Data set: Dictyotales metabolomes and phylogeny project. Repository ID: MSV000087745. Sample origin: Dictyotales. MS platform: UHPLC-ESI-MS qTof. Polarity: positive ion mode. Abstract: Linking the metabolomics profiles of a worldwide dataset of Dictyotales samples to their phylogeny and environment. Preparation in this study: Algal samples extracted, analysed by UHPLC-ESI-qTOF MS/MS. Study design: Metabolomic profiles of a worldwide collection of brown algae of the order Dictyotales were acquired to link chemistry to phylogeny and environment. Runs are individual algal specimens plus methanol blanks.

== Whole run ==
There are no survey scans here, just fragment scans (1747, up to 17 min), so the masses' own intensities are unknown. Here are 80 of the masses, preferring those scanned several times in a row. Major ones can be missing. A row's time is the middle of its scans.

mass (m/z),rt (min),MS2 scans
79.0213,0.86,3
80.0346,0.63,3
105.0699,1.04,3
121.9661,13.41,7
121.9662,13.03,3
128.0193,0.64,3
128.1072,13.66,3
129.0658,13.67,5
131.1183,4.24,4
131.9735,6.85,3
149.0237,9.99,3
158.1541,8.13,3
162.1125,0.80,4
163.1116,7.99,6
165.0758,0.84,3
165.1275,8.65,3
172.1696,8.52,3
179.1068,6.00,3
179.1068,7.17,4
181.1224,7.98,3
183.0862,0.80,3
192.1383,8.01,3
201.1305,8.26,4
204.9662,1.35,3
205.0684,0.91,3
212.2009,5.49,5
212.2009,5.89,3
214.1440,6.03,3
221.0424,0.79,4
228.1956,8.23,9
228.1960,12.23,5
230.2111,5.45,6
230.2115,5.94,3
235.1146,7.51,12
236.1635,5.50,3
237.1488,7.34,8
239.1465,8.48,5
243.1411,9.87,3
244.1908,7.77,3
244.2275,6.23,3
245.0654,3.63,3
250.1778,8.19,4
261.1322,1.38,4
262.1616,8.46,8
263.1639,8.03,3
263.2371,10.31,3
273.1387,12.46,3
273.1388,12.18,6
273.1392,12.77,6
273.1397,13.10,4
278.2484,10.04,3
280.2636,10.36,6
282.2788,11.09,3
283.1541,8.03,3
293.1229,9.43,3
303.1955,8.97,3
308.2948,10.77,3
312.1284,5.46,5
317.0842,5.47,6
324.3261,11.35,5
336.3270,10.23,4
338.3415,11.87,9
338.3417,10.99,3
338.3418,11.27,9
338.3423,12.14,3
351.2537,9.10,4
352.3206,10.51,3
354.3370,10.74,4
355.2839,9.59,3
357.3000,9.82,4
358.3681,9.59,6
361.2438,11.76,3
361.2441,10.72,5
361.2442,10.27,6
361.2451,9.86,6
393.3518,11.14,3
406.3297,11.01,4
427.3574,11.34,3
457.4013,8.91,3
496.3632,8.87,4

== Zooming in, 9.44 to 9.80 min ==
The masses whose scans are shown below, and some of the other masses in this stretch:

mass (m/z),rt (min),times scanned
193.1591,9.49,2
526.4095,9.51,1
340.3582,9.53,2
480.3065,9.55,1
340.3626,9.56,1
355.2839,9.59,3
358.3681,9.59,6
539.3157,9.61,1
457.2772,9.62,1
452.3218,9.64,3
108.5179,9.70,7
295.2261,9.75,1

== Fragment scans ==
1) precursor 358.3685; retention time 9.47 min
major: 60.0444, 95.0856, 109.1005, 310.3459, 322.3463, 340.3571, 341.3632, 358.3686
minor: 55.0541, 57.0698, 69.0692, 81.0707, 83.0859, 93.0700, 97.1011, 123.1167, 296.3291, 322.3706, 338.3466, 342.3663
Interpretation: Ion C22H48NO2+, likely [M+H]+ of C22H47NO2; structure open. Estimated probability 0.98.
Peaks:
  55.0541 C4H7+
  57.0698 C4H9+
  60.0444 C2H6NO+
  69.0692 C5H9+
  81.0707 C6H9+
  83.0859 C6H11+
  95.0856 C7H11+
  97.1011 C7H13+
  109.1005 C8H13+
  310.3459 C21H44N+ loss of CH4O2
  322.3463 C22H44N+ loss of 2 H2O
  340.3571 C22H46NO+ loss of H2O
  358.3686 precursor

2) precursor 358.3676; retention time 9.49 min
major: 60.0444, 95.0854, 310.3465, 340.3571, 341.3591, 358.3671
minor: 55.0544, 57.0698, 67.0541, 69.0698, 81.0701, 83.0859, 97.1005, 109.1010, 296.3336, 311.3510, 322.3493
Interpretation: Ion C22H48NO2+, likely [M+H]+ of C22H47NO2; structure open. Estimated probability 0.99.
Peaks:
  55.0544 C4H7+
  57.0698 C4H9+
  60.0444 C2H6NO+
  81.0701 C6H9+
  83.0859 C6H11+
  95.0854 C7H11+
  109.1010 C8H13+
  310.3465 C21H44N+ loss of CH4O2
  340.3571 C22H46NO+ loss of H2O
  358.3671 precursor

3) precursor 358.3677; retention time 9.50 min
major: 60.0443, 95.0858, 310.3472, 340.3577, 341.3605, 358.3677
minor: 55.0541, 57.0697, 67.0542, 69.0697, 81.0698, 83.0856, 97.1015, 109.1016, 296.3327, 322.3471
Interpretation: Ion C22H48NO2+, likely [M+H]+ of C22H47NO2; structure open. Estimated probability 0.99.
Peaks:
  55.0541 C4H7+
  57.0697 C4H9+
  60.0443 C2H6NO+
  67.0542 C5H7+
  69.0697 C5H9+
  81.0698 C6H9+
  83.0856 C6H11+
  95.0858 C7H11+
  97.1015 C7H13+
  109.1016 C8H13+
  310.3472 C21H44N+ loss of CH4O2
  322.3471 C22H44N+ loss of 2 H2O
  340.3577 C22H46NO+ loss of H2O
  358.3677 precursor

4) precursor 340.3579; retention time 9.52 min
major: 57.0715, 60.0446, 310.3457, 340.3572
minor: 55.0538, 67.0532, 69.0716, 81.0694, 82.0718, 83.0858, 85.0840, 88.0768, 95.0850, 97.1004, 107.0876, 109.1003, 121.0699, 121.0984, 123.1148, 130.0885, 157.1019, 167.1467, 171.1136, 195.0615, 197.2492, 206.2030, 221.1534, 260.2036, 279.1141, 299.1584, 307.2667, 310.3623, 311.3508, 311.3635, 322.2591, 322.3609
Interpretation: Small ions: 97.1004 C7H13+, 95.0850 C7H11+, 83.0858 C6H11+, 81.0694 C6H9+, 60.0446 C2H6NO+, 55.0538 C4H7+.

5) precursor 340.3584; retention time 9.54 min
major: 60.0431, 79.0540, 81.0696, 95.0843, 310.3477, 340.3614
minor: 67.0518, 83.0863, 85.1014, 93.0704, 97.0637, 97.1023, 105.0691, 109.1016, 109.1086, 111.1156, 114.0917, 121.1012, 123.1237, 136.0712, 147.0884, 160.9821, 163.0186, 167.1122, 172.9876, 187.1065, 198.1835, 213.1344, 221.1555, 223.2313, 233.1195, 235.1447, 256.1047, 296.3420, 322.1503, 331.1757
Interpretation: Neutral losses: CH2O to 310.3477. Small ions: 121.1012 C9H13+, 114.0917 C6H12NO+, 109.1016 C8H13+, 105.0691 C8H9+, 93.0704 C7H9+, 85.1014 C6H13+, 83.0863 C6H11+, 81.0696 C6H9+, 79.0540 C6H7+.

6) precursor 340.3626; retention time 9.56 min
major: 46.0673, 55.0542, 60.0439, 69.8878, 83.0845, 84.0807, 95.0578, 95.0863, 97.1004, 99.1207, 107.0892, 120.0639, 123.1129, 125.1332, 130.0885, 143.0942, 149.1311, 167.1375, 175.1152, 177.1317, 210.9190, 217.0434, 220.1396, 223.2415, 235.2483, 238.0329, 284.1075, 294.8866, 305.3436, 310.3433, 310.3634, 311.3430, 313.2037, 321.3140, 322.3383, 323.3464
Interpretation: Small ions: 125.1332 C9H17+, 97.1004 C7H13+, 95.0863 C7H11+, 84.0807 C5H10N+, 60.0439 C2H6NO+, 55.0542 C4H7+. Often a marker: 84.0807 (lysine or pipecolate immonium); isomers are possible.

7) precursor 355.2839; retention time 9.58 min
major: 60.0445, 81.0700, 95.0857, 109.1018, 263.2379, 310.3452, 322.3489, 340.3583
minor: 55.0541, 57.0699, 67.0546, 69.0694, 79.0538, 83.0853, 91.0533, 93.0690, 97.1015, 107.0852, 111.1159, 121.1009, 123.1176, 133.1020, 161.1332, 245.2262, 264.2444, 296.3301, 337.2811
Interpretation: Ion C21H39O4+, likely [M+H]+ of C21H38O4; structure open. Much of the strong signal is not assigned to this ion.

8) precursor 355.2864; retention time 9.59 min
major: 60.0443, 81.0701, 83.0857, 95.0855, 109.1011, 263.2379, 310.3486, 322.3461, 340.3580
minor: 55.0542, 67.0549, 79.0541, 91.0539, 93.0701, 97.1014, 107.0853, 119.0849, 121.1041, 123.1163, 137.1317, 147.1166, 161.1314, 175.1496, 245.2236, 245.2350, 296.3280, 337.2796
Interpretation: Ion C21H39O4+, likely [M+H]+ of C21H38O4; structure open. Much of the strong signal is not assigned to this ion.

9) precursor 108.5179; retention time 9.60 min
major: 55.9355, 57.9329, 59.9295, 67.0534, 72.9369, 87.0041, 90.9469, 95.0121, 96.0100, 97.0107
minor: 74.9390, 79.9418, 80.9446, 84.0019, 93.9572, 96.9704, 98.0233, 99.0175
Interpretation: Unknown.

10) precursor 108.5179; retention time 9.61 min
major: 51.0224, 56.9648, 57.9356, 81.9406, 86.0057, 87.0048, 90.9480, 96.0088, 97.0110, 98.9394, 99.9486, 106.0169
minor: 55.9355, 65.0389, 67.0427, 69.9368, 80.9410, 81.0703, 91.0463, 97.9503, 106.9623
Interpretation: Unassigned.

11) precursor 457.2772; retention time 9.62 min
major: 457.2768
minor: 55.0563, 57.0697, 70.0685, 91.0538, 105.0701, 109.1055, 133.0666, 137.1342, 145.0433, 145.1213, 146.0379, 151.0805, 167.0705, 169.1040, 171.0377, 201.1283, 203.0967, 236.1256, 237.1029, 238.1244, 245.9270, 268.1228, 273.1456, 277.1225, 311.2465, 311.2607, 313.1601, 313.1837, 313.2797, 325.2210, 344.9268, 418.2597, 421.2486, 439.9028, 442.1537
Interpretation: The ion is C22H42NaO8+. Another ion of the same compound would help confirm this.

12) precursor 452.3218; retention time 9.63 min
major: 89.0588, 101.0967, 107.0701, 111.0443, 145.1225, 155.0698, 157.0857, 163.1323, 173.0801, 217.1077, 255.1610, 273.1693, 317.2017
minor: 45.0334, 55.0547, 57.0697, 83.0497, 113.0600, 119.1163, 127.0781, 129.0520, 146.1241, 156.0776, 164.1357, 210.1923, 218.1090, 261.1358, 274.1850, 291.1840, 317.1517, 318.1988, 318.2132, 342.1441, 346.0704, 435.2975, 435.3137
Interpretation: [M+NH4]+ of C22H42O8; best candidate, uncertain: Bis[2-(2-butoxyethoxy)ethyl] hexandioate, CCCCOCCOCCOC(=O)CCCCC(=O)OCCOCCOCCCC. Estimated probability 0.56.
Peaks:
  45.0334 C2H5O+
  55.0547 C4H7+
  57.0697 C4H9+
  83.0497 C5H7O+
  89.0588 C4H9O2+
  101.0967 C6H13O+
  107.0701 C4H11O3+
  111.0443 C6H7O2+
  113.0600 C6H9O2+
  145.1225 C8H17O2+
  155.0698 C8H11O3+
  157.0857 C8H13O3+
  163.1323 C8H19O3+
  173.0801 C8H13O4+
  217.1077 C10H17O5+
  435.2975 C22H43O8+ loss of NH3
Candidates for C22H42O8 [M+NH4]+, with the chance of each:
  Bis[2-(2-butoxyethoxy)ethyl] hexandioate, CCCCOCCOCCOC(=O)CCCCC(=O)OCCOCCOCCCC: 0.56
  bis[2-(2-butoxyethoxy)ethyl] 2-propylpropanedioate, CCCCOCCOCCOC(=O)C(CCC)C(=O)OCCOCCOCCCC: 0.03
  not listed: 0.41

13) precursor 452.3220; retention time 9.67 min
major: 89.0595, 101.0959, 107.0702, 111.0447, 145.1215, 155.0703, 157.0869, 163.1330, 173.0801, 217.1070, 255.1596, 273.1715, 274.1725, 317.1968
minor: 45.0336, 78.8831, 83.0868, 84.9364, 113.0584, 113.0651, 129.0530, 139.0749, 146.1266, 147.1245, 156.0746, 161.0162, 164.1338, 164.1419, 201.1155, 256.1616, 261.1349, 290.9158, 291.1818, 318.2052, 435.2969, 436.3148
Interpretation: [M+NH4]+ of C22H42O8; best candidate, uncertain: Bis[2-(2-butoxyethoxy)ethyl] hexandioate, CCCCOCCOCCOC(=O)CCCCC(=O)OCCOCCOCCCC. Estimated probability 0.55.
Peaks:
  45.0336 C2H5O+
  89.0595 C4H9O2+
  101.0959 C6H13O+
  107.0702 C4H11O3+
  111.0447 C6H7O2+
  145.1215 C8H17O2+
  155.0703 C8H11O3+
  157.0869 C8H13O3+
  163.1330 C8H19O3+
  173.0801 C8H13O4+
  217.1070 C10H17O5+
  291.1818 C14H27O6+
  435.2969 C22H43O8+ loss of NH3
Candidates for C22H42O8 [M+NH4]+, with the chance of each:
  Bis[2-(2-butoxyethoxy)ethyl] hexandioate, CCCCOCCOCCOC(=O)CCCCC(=O)OCCOCCOCCCC: 0.55
  bis[2-(2-butoxyethoxy)ethyl] 2-propylpropanedioate, CCCCOCCOCCOC(=O)C(CCC)C(=O)OCCOCCOCCCC: 0.03
  not listed: 0.42

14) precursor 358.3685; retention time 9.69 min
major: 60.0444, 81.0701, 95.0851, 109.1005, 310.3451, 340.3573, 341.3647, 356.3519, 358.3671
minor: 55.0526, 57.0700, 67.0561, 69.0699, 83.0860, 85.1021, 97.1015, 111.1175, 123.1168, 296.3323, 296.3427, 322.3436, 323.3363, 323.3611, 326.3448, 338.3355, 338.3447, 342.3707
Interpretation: Ion C22H48NO2+, likely [M+H]+ of C22H47NO2; structure open. Estimated probability 0.96.
Peaks:
  57.0700 C4H9+
  60.0444 C2H6NO+
  81.0701 C6H9+
  83.0860 C6H11+
  85.1021 C6H13+
  95.0851 C7H11+
  97.1015 C7H13+
  109.1005 C8H13+
  296.3323 C20H42N+ loss of C2H6O2
  340.3573 C22H46NO+ loss of H2O
  358.3671 precursor

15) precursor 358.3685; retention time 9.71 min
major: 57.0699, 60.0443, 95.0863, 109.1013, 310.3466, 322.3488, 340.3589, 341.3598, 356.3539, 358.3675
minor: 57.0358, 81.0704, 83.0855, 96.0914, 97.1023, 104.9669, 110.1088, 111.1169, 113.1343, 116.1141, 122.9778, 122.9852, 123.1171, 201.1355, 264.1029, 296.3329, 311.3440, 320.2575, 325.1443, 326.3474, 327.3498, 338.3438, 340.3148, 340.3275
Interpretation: Ion C22H48NO2+, likely [M+H]+ of C22H47NO2; structure open. Estimated probability 0.95.
Peaks:
  57.0699 C4H9+
  60.0443 C2H6NO+
  81.0704 C6H9+
  83.0855 C6H11+
  95.0863 C7H11+
  109.1013 C8H13+
  123.1171 C9H15+
  296.3329 C20H42N+ loss of C2H6O2
  310.3466 C21H44N+ loss of CH4O2
  322.3488 C22H44N+ loss of 2 H2O
  340.3589 C22H46NO+ loss of H2O
  358.3675 precursor

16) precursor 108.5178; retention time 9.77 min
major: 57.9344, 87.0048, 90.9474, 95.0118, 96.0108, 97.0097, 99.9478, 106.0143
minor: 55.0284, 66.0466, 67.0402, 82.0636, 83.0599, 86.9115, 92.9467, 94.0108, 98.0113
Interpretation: No annotation.

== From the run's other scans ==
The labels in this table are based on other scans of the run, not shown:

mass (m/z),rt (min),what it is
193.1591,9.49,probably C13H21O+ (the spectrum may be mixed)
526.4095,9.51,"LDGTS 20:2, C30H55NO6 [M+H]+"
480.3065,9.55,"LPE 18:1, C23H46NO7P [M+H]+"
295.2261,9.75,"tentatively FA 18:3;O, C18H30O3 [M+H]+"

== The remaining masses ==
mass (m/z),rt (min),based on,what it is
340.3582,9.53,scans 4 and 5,unlabelled
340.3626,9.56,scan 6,unlabelled
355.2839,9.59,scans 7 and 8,probably C21H38O4 [M+H]+ (the spectrum may be mixed)
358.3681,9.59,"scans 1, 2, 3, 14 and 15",probably C22H47NO2 [M+H]+
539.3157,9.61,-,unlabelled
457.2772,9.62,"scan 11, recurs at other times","probably C22H42NaO8+ (perhaps background, or a peak's tail)"
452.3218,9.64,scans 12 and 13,"tentatively Bis[2-(2-butoxyethoxy)ethyl] hexandioate, C22H42O8 [M+NH4]+, usually a lab contaminant"
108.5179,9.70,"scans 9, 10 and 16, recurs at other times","unlabelled (perhaps background, or a peak's tail)"